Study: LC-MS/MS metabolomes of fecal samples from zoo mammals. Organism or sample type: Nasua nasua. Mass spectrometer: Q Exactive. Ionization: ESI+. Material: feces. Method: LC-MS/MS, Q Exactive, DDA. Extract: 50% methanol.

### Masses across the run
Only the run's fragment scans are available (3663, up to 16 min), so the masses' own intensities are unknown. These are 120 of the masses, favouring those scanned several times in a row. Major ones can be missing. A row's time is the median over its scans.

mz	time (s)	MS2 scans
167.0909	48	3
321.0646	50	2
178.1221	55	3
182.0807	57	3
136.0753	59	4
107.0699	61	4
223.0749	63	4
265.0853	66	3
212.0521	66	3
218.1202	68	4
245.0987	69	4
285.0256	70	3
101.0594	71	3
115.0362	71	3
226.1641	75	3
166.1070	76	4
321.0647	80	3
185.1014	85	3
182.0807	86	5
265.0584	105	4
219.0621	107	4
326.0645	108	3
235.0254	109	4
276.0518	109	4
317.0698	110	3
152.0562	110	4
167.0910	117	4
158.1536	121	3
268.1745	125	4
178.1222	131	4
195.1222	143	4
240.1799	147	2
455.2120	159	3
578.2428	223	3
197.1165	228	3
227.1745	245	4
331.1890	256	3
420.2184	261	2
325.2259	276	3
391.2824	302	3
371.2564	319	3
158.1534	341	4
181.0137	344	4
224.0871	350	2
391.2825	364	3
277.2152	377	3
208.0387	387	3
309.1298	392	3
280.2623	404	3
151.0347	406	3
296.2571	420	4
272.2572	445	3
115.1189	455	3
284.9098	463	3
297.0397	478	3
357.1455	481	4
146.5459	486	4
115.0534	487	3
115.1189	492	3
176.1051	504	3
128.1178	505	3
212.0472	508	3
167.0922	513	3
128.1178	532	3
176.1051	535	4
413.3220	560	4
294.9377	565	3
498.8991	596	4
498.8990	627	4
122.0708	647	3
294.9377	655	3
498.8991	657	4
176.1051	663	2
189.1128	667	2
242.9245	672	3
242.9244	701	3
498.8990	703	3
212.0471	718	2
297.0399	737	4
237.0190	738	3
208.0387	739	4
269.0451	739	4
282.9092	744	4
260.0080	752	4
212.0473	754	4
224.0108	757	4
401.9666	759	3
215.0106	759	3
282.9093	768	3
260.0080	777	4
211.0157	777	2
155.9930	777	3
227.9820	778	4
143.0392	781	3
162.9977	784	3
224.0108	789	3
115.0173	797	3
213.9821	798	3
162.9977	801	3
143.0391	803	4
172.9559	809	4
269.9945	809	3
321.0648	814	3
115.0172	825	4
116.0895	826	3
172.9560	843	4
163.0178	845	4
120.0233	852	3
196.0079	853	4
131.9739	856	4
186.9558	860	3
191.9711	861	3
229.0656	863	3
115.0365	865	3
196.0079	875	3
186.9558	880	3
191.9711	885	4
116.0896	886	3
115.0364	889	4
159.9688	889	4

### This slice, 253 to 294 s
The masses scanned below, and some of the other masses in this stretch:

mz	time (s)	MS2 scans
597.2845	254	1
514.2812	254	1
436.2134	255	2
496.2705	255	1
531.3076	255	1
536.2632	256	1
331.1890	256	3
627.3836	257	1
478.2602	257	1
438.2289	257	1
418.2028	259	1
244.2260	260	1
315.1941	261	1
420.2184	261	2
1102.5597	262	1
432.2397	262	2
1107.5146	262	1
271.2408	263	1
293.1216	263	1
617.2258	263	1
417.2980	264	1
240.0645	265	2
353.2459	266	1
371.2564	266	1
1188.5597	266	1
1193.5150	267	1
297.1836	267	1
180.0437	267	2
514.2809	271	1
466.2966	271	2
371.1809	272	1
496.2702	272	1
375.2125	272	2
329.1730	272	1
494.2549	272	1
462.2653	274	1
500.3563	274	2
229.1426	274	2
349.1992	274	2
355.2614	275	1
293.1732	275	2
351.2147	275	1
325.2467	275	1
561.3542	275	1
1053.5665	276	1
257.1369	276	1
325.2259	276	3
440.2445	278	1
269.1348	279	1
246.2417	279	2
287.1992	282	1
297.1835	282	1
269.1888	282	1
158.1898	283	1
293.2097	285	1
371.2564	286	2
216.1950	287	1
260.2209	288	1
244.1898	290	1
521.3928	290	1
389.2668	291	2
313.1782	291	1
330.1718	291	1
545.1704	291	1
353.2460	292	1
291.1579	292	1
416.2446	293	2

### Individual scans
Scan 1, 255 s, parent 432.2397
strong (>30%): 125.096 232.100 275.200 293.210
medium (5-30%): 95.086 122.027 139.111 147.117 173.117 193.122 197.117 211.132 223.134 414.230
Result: Ion formula probably C21H38NO6S+.
Peaks: 414.230: C21H36NO5S+ (loss of H2O); 293.210: C18H29O3+; 275.200: C18H27O2+; 232.100: C10H18NO3S+; 223.134: C13H19O3+; 211.132: C12H19O3+; 197.117: C11H17O3+; 193.122: C12H17O2+; 173.117: C9H17O3+; 147.117: C11H15+; 139.111: C9H15O+; 125.096: C8H13O+; 122.027: C3H8NO2S+; 95.086: C7H11+

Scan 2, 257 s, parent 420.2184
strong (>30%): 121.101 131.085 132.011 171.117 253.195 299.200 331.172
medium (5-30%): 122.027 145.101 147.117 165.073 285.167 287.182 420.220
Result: Ion formula probably C23H34NO4S+.
Peaks: 420.220: C23H34NO4S+ precursor; 331.172: C20H27O2S+ (loss of C3H7NO2); 299.200: C20H27O2+; 287.182: C19H27S+; 285.167: C19H25S+; 253.195: C19H25+; 171.117: C13H15+; 165.073: C10H13S+; 147.117: C11H15+; 145.101: C11H13+; 132.011: C4H6NO2S+; 131.085: C10H11+; 122.027: C3H8NO2S+; 121.101: C9H13+

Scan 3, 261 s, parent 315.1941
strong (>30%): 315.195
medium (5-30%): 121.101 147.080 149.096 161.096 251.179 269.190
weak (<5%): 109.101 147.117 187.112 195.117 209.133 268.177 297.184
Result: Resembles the [M+H-H2O]+ spectrum of 7-hydroxy-1,4a-dimethyl-9-oxo-7-propan-2-yl-2,3,4,4b,5,6,10,10a-octahydrophenanthrene-1-carboxylic acid (CC(C)C1(O)C=C2C(=O)CC3C(C)(C(=O)O)CCCC3(C)C2CC1, m/z 317.2111); the precursor differs by -H2. 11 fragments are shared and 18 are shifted. Ion formula C20H27O3+. The formula is firmer than the structure.
Peaks: 315.195: C20H27O3+ precursor; 297.184: C20H25O2+ (loss of H2O); 269.190: C19H25O+ (loss of CH2O2); 251.179: C19H23+ (loss of CH2O2 + H2O); 209.133: C16H17+; 195.117: C15H15+; 187.112: C13H15O+; 161.096: C11H13O+; 149.096: C10H13O+; 147.117: C11H15+; 147.080: C10H11O+; 121.101: C9H13+; 109.101: C8H13+

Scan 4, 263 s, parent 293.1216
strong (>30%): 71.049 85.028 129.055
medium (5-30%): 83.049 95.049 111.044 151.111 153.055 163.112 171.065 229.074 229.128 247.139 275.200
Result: Ion formula C12H21O8+; adduct and structure open. A better scan would help confirm this.
Peaks: 171.065: C8H11O4+; 163.112: C11H15O+; 153.055: C8H9O3+; 151.111: C10H15O+; 129.055: C6H9O3+; 111.044: C6H7O2+; 95.049: C6H7O+; 85.028: C4H5O2+; 83.049: C5H7O+; 71.049: C4H7O+

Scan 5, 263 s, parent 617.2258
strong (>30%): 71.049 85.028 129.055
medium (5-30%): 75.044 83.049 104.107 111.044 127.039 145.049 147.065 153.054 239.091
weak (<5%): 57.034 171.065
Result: Ion formula C24H41O18+; adduct and structure open.
Peaks: 239.091: C12H15O5+; 171.065: C8H11O4+; 153.054: C8H9O3+; 147.065: C6H11O4+; 145.049: C6H9O4+; 129.055: C6H9O3+; 127.039: C6H7O3+; 111.044: C6H7O2+; 85.028: C4H5O2+; 83.049: C5H7O+; 75.044: C3H7O2+; 71.049: C4H7O+; 57.034: C3H5O+

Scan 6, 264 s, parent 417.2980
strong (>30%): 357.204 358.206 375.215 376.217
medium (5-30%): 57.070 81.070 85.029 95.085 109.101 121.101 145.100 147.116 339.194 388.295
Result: Ion formula C26H41O4+; adduct and structure open. A better scan would help confirm this. Much of the strong signal is not assigned to this ion.

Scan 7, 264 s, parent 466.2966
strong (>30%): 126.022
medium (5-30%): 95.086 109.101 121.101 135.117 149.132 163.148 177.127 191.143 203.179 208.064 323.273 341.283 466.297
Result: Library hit: Taurolithocholic acid; C26H45NO5S; [M+H-H2O]+; CC(CCC(O)=NCCS(=O)(=O)O)C1CCC2C3CCC4CC(O)CCC4(C)C3CCC12C.
Peaks: 466.297: C26H44NO4S+ precursor; 341.283: C24H37O+; 323.273: C24H35+; 208.064: C7H14NO4S+ from *C(C)CCC(O)=NCCS(=O)(=O)O; 203.179: C15H23+; 191.143: C13H19O+; 177.127: C12H17O+; 163.148: C12H19+; 149.132: C11H17+; 135.117: C10H15+; 126.022: C2H8NO3S+; 121.101: C9H13+; 109.101: C8H13+; 95.086: C7H11+

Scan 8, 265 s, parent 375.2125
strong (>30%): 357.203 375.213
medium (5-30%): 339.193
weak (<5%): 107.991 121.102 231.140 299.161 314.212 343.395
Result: Likely formula C20H32O5 ([M+Na]+, ion C20H32NaO5+).
Possible structures for C20H32O5 [M+Na]+ (probability): Prostaglandin E2, CCCCCC(O)C=CC1C(O)CC(=O)C1CC=CCCCC(=O)O (0.14); PGI2, CCCCCC(O)C=CC1C(O)CC2OC(=CCCCC(=O)O)CC21 (0.11); CC1=CC(=O)CC(C)(O)C2C(O)CC(C)(O)C2C(=O)C(C(C)C)CC1 (0.05); not listed (0.70)
Peaks: 375.213: C20H32NaO5+ precursor; 357.203: C20H30NaO4+ (loss of H2O)

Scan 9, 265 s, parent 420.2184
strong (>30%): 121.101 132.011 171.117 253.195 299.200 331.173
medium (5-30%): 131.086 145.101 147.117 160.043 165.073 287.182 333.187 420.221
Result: Ion formula probably C23H34NO4S+.
Peaks: 420.221: C23H34NO4S+ precursor; 333.187: C20H29O2S+ (loss of C3H5NO2); 331.173: C20H27O2S+ (loss of C3H7NO2); 299.200: C20H27O2+; 287.182: C19H27S+; 253.195: C19H25+; 171.117: C13H15+; 165.073: C10H13S+; 160.043: C6H10NO2S+; 147.117: C11H15+; 145.101: C11H13+; 132.011: C4H6NO2S+; 131.086: C10H11+; 121.101: C9H13+

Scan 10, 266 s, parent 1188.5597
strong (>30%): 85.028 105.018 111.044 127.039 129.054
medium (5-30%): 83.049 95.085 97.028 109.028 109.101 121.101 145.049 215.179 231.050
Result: Likely formula C53H86O28 ([M+NH4]+, ion C53H90NO28+).
Peaks: 231.050: C9H11O7+; 215.179: C16H23+; 145.049: C6H9O4+; 129.054: C6H9O3+; 127.039: C6H7O3+; 121.101: C9H13+; 111.044: C6H7O2+; 109.101: C8H13+; 109.028: C6H5O2+; 105.018: C3H5O4+; 97.028: C5H5O2+; 95.085: C7H11+; 85.028: C4H5O2+; 83.049: C5H7O+

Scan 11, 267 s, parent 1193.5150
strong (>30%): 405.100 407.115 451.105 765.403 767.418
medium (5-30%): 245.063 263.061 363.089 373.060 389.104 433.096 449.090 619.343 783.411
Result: Comes out with scan 10, and together they fit one molecule, C53H86O28, as [M+NH4]+ there and [M+Na]+ here. The ion is then C53H86NaO28+.
Peaks: 783.411: C38H64NaO15+; 767.418: C38H64NaO14+; 451.105: C15H24NaO14+; 449.090: C15H22NaO14+; 407.115: C14H24NaO12+; 405.100: C14H22NaO12+; 389.104: C14H22NaO11+; 373.060: C11H17O14+; 363.089: C12H20NaO11+; 263.061: C6H15O11+; 245.063: C8H14NaO7+

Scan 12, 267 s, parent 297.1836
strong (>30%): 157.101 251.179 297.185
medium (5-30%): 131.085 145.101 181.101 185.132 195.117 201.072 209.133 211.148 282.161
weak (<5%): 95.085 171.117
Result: Ion formula C20H25O2+; adduct and structure open.
Peaks: 297.185: C20H25O2+ precursor; 282.161: C19H22O2+•; 251.179: C19H23+ (loss of CH2O2); 211.148: C16H19+ (loss of C4H6O2); 209.133: C16H17+ (loss of C4H8O2); 195.117: C15H15+; 185.132: C14H17+; 181.101: C14H13+; 171.117: C13H15+; 157.101: C12H13+; 145.101: C11H13+; 131.085: C10H11+; 95.085: C7H11+

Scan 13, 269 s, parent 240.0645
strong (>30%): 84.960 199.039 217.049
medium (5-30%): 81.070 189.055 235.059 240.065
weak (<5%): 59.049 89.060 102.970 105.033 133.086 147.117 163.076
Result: Likely calcium adduct ion: CaC8H14N3O3+.

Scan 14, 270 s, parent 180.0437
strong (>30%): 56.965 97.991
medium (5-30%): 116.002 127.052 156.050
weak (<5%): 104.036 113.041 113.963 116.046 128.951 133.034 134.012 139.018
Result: Likely calcium adduct ion: CaC6H10N3O+.

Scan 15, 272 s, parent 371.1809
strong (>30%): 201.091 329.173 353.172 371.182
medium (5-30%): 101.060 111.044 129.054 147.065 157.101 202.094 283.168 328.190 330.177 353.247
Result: Ion formula probably C20H28NaO5+.
Peaks: 371.182: C20H28NaO5+ precursor; 353.172: C20H26NaO4+ (loss of H2O); 329.173: C18H26NaO4+ (loss of C2H2O); 283.168: C19H23O2+; 201.091: C13H13O2+; 157.101: C12H13+; 147.065: C6H11O4+; 129.054: C6H9O3+; 111.044: C6H7O2+; 101.060: C5H9O2+

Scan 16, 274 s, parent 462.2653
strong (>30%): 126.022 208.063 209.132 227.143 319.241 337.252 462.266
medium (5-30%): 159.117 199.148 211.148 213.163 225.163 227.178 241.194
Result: Ion formula probably C26H40NO4S+. May be an in-source fragment.
Peaks: 462.266: C26H40NO4S+ precursor; 337.252: C24H33O+; 319.241: C24H31+; 241.194: C18H25+; 227.143: C16H19O+; 225.163: C17H21+; 213.163: C16H21+; 211.148: C16H19+; 209.132: C16H17+; 208.063: C7H14NO4S+; 199.148: C15H19+; 159.117: C12H15+; 126.022: C2H8NO3S+

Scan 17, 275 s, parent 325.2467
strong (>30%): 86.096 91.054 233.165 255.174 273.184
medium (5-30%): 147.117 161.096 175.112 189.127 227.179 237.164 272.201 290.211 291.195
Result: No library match. Tentative formulas, best first: C18H33N2O3+, score 0.09. Precursor loses H2O + NH3 to 290.211. By mass alone: 147.117 C11H15+, 91.054 C7H7+, 86.096 C5H12N+. Commonly read as 91.054 (benzyl or tropylium), 86.096 (leucine or isoleucine immonium), though other structures fit.

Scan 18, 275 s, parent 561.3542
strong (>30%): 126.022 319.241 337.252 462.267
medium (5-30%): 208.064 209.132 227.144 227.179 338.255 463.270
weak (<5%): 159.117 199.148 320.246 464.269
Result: Likely formula C28H49NO7S ([M+NH4]+, ion C28H53N2O7S+).
Peaks: 462.267: C26H40NO4S+; 337.252: C16H37N2O3S+; 319.241: C16H35N2O2S+; 227.179: C17H23+; 227.144: C16H19O+; 208.064: C7H14NO4S+; 126.022: C2H8NO3S+

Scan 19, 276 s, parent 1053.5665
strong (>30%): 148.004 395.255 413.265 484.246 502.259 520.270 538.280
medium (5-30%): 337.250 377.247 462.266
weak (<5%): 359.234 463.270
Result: Ion formula C52H90N2NaO14S2+; adduct and structure open. Class: Steroids and steroid derivatives.
Peaks: 337.250: C22H34NaO+

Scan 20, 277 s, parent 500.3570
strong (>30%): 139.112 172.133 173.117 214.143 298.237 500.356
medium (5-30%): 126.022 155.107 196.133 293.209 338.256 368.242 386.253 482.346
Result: Ion formula probably C27H50NO7+.
Peaks: 500.356: C27H50NO7+ precursor; 482.346: C27H48NO6+ (loss of H2O); 386.253: C20H36NO6+; 368.242: C20H34NO5+; 298.237: C17H32NO3+; 214.143: C11H20NO3+; 196.133: C11H18NO2+; 173.117: C9H17O3+; 172.133: C9H18NO2+; 155.107: C9H15O2+; 139.112: C9H15O+

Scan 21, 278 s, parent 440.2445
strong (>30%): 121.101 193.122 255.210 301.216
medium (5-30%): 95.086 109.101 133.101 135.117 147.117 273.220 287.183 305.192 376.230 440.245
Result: Likely formula C23H37NO5S ([M+H]+, ion C23H38NO5S+).
Peaks: 440.245: C23H38NO5S+ precursor; 376.230: C22H34NO2S+ (loss of CH2O2 + H2O); 305.192: C19H29OS+; 301.216: C20H29O2+; 287.183: C19H27S+; 273.220: C19H29O+; 255.210: C19H27+; 193.122: C12H17O2+; 147.117: C11H15+; 135.117: C10H15+; 133.101: C10H13+; 121.101: C9H13+; 109.101: C8H13+; 95.086: C7H11+

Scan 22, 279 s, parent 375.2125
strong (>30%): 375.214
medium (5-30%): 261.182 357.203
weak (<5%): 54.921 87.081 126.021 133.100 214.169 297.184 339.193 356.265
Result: Likely formula C20H32O5 ([M+Na]+, ion C20H32NaO5+). Class: Prenol lipids.
Peaks: 375.214: C20H32NaO5+ precursor; 357.203: C20H30NaO4+ (loss of H2O); 261.182: C15H26NaO2+

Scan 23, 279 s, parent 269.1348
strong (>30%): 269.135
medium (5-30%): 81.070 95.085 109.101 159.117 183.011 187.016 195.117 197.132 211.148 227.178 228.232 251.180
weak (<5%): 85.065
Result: Ion formula probably C12H22NaO5+. The call may need more than this one scan.

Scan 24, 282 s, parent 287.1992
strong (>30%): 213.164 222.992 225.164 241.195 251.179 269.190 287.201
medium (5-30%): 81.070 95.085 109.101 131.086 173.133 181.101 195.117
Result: Ion formula C19H27O2+; adduct and structure open.
Peaks: 287.201: C19H27O2+ precursor; 269.190: C19H25O+ (loss of H2O); 251.179: C19H23+ (loss of 2 H2O); 241.195: C18H25+ (loss of CH2O2); 225.164: C17H21+ (loss of C2H6O2); 213.164: C16H21+ (loss of C3H6O2); 173.133: C13H17+; 131.086: C10H11+; 109.101: C8H13+; 95.085: C7H11+; 81.070: C6H9+

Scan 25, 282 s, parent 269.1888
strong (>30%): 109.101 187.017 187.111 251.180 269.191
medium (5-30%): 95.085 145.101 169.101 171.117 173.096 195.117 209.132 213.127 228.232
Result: Ion formula C19H25O+; adduct and structure open.
Peaks: 269.191: C19H25O+ precursor; 251.180: C19H23+ (loss of H2O); 213.127: C15H17O+ (loss of C4H8); 209.132: C16H17+ (loss of C3H8O); 195.117: C15H15+ (loss of C4H10O); 187.111: C13H15O+ (loss of C6H10); 173.096: C12H13O+ (loss of C7H12); 171.117: C13H15+ (loss of C6H10O); 169.101: C13H13+; 145.101: C11H13+; 109.101: C8H13+; 95.085: C7H11+

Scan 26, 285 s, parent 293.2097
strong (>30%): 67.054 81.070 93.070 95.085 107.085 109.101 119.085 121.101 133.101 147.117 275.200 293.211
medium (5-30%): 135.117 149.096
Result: Ion formula C18H29O3+; adduct and structure open. Class: Fatty Acyls.
Peaks: 293.211: C18H29O3+ precursor; 275.200: C18H27O2+ (loss of H2O); 149.096: C10H13O+; 147.117: C11H15+; 135.117: C10H15+; 133.101: C10H13+; 121.101: C9H13+; 119.085: C9H11+; 109.101: C8H13+; 107.085: C8H11+; 95.085: C7H11+; 93.070: C7H9+; 81.070: C6H9+; 67.054: C5H7+

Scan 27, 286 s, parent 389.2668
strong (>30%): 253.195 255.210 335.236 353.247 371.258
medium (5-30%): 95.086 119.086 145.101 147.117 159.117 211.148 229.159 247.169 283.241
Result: Ion formula C24H37O4+; adduct and structure open.
Peaks: 371.258: C24H35O3+ (loss of H2O); 353.247: C24H33O2+ (loss of 2 H2O); 335.236: C24H31O+ (loss of 3 H2O); 283.241: C21H31+; 255.210: C19H27+; 253.195: C19H25+; 247.169: C16H23O2+; 229.159: C16H21O+; 211.148: C16H19+; 159.117: C12H15+; 147.117: C11H15+; 145.101: C11H13+; 119.086: C9H11+; 95.086: C7H11+

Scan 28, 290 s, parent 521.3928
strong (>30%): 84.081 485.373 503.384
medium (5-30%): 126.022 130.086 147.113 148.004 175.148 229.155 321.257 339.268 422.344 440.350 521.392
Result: Likely formula C30H52N2O5 ([M+H]+, ion C30H53N2O5+). Class: Steroids and steroid derivatives.
Peaks: 521.392: C30H53N2O5+ precursor; 503.384: C30H51N2O4+ (loss of H2O); 485.373: C30H49N2O3+ (loss of 2 H2O); 229.155: C11H21N2O3+; 175.148: C13H19+; 147.113: C6H15N2O2+; 130.086: C6H12NO2+; 84.081: C5H10N+

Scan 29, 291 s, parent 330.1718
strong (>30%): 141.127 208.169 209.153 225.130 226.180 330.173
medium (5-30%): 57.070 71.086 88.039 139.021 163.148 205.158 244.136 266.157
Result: Ion formula C16H28NO4S+; adduct and structure open.
Peaks: 330.173: C16H28NO4S+ precursor; 266.157: C15H24NOS+ (loss of CH2O2 + H2O); 244.136: C12H22NO2S+ (loss of C4H6O2); 226.180: C13H24NO2+; 225.130: C13H21OS+; 209.153: C13H21O2+; 208.169: C13H22NO+; 205.158: C14H21O+; 163.148: C12H19+; 141.127: C9H17O+; 139.021: C7H7OS+; 88.039: C3H6NO2+; 71.086: C5H11+; 57.070: C4H9+

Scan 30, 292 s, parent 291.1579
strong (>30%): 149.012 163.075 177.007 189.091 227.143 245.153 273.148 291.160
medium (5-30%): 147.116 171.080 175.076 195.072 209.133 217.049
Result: Likely formula C17H22O4 ([M+H]+, ion C17H23O4+).
Possible structures for C17H22O4 [M+H]+ (probability): CC1(C(=O)O)CCCC2(C)C3CCC(=O)C=C3C(=O)CC12 (0.37); not listed (0.63)
Peaks: 291.160: C17H23O4+ precursor; 273.148: C17H21O3+ (loss of H2O); 245.153: C16H21O2+ (loss of CH2O2); 227.143: C16H19O+ (loss of CH2O2 + H2O); 209.133: C16H17+; 189.091: C12H13O2+; 175.076: C11H11O2+; 171.080: C12H11O+; 163.075: C10H11O2+; 147.116: C11H15+

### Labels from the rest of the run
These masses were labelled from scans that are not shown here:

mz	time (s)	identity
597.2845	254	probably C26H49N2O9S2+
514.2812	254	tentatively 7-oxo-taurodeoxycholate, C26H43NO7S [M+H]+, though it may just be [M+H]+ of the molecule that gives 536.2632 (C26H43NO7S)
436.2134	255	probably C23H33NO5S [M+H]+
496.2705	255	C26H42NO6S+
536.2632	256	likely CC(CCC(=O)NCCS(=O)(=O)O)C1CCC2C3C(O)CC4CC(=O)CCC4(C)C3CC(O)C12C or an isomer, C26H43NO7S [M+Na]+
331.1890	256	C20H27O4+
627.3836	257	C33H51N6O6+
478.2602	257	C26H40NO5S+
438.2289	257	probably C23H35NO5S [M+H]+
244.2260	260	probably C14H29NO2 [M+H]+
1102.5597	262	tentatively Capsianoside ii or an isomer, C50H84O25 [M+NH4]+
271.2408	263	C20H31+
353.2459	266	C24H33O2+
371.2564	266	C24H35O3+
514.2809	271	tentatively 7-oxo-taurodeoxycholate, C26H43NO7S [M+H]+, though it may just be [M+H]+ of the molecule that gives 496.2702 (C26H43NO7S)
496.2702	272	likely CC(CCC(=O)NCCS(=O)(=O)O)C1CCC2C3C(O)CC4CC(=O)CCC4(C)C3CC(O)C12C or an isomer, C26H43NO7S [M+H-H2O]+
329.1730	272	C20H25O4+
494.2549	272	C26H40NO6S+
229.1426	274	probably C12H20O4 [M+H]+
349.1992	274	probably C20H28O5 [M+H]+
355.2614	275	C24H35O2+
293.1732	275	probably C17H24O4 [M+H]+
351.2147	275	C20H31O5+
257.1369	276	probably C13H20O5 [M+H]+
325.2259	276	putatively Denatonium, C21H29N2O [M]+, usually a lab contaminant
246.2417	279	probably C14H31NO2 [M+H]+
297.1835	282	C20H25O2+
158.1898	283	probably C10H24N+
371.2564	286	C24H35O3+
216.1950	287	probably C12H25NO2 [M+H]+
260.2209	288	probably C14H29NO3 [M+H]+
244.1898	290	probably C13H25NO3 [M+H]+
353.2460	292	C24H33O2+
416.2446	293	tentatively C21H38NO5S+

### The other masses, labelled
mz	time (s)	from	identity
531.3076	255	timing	probably [M+NH4]+ of the molecule that gives 536.2632 (C26H43NO7S)
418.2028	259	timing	probably [M+H-H2O]+ of the molecule that gives 436.2134 (C23H33NO5S)
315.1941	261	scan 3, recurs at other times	C20H27O3+ (perhaps background, or a peak's tail)
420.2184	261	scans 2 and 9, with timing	probably [M+H-H2O]+ of the molecule that gives 438.2289 (C23H35NO5S)
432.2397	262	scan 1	tentatively C21H38NO6S+
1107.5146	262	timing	probably [M+Na]+ of the molecule that gives 1102.5597 (tentatively Capsianoside ii or an isomer)
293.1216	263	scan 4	probably C12H21O8+
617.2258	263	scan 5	C24H41O18+
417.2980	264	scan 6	probably C26H41O4+ (the spectrum may be mixed)
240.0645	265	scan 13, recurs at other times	probably a calcium adduct ion (perhaps background, or a peak's tail)
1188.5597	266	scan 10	probably C53H86O28 [M+NH4]+
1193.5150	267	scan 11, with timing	probably [M+Na]+ of the molecule that gives 1188.5597 (C53H86O28)
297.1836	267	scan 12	C20H25O2+
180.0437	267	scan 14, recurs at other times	probably a calcium adduct ion (perhaps background, or a peak's tail)
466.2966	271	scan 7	putatively Taurolithocholic acid, C26H45NO5S [M+H-H2O]+
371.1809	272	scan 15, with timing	probably [M+Na]+ of the molecule that gives 349.1992 (C20H28O5)
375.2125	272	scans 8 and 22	probably C20H32O5 [M+Na]+
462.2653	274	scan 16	tentatively C26H40NO4S+
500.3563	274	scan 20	tentatively C27H50NO7+
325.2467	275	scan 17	no label
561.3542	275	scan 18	probably C28H49NO7S [M+NH4]+
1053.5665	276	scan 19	C52H90N2NaO14S2+
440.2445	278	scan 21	probably C23H37NO5S [M+H]+
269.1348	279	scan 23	tentatively C12H22NaO5+
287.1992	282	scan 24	C19H27O2+
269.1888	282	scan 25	C19H25O+
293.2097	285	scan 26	C18H29O3+
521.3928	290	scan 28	probably C30H52N2O5 [M+H]+
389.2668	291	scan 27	C24H37O4+
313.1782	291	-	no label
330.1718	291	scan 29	C16H28NO4S+
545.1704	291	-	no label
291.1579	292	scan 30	probably C17H22O4 [M+H]+

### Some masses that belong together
- At 255 s, 2 masses probably come from one molecule, C23H33NO5S: 436.2134 [M+H]+ and 418.2028 [M+H-H2O]+.
- At 256 s, 2 masses probably come from one molecule, likely CC(CCC(=O)NCCS(=O)(=O)O)C1CCC2C3C(O)CC4CC(=O)CCC4(C)C3CC(O)C12C or an isomer (C26H43NO7S): 536.2632 [M+Na]+ and 531.3076 [M+NH4]+.
- At 257 s, 2 masses probably come from one molecule, C23H35NO5S: 438.2289 [M+H]+ and 420.2184 [M+H-H2O]+.
- At 262 s, 2 masses probably come from one molecule, tentatively Capsianoside ii or an isomer (C50H84O25): 1102.5597 [M+NH4]+ and 1107.5146 [M+Na]+.
- At 266 s, 2 masses probably come from one molecule, C53H86O28: 1188.5597 [M+NH4]+ and 1193.5150 [M+Na]+.
- At 274 s, 2 masses probably come from one molecule, C20H28O5: 349.1992 [M+H]+ and 371.1809 [M+Na]+.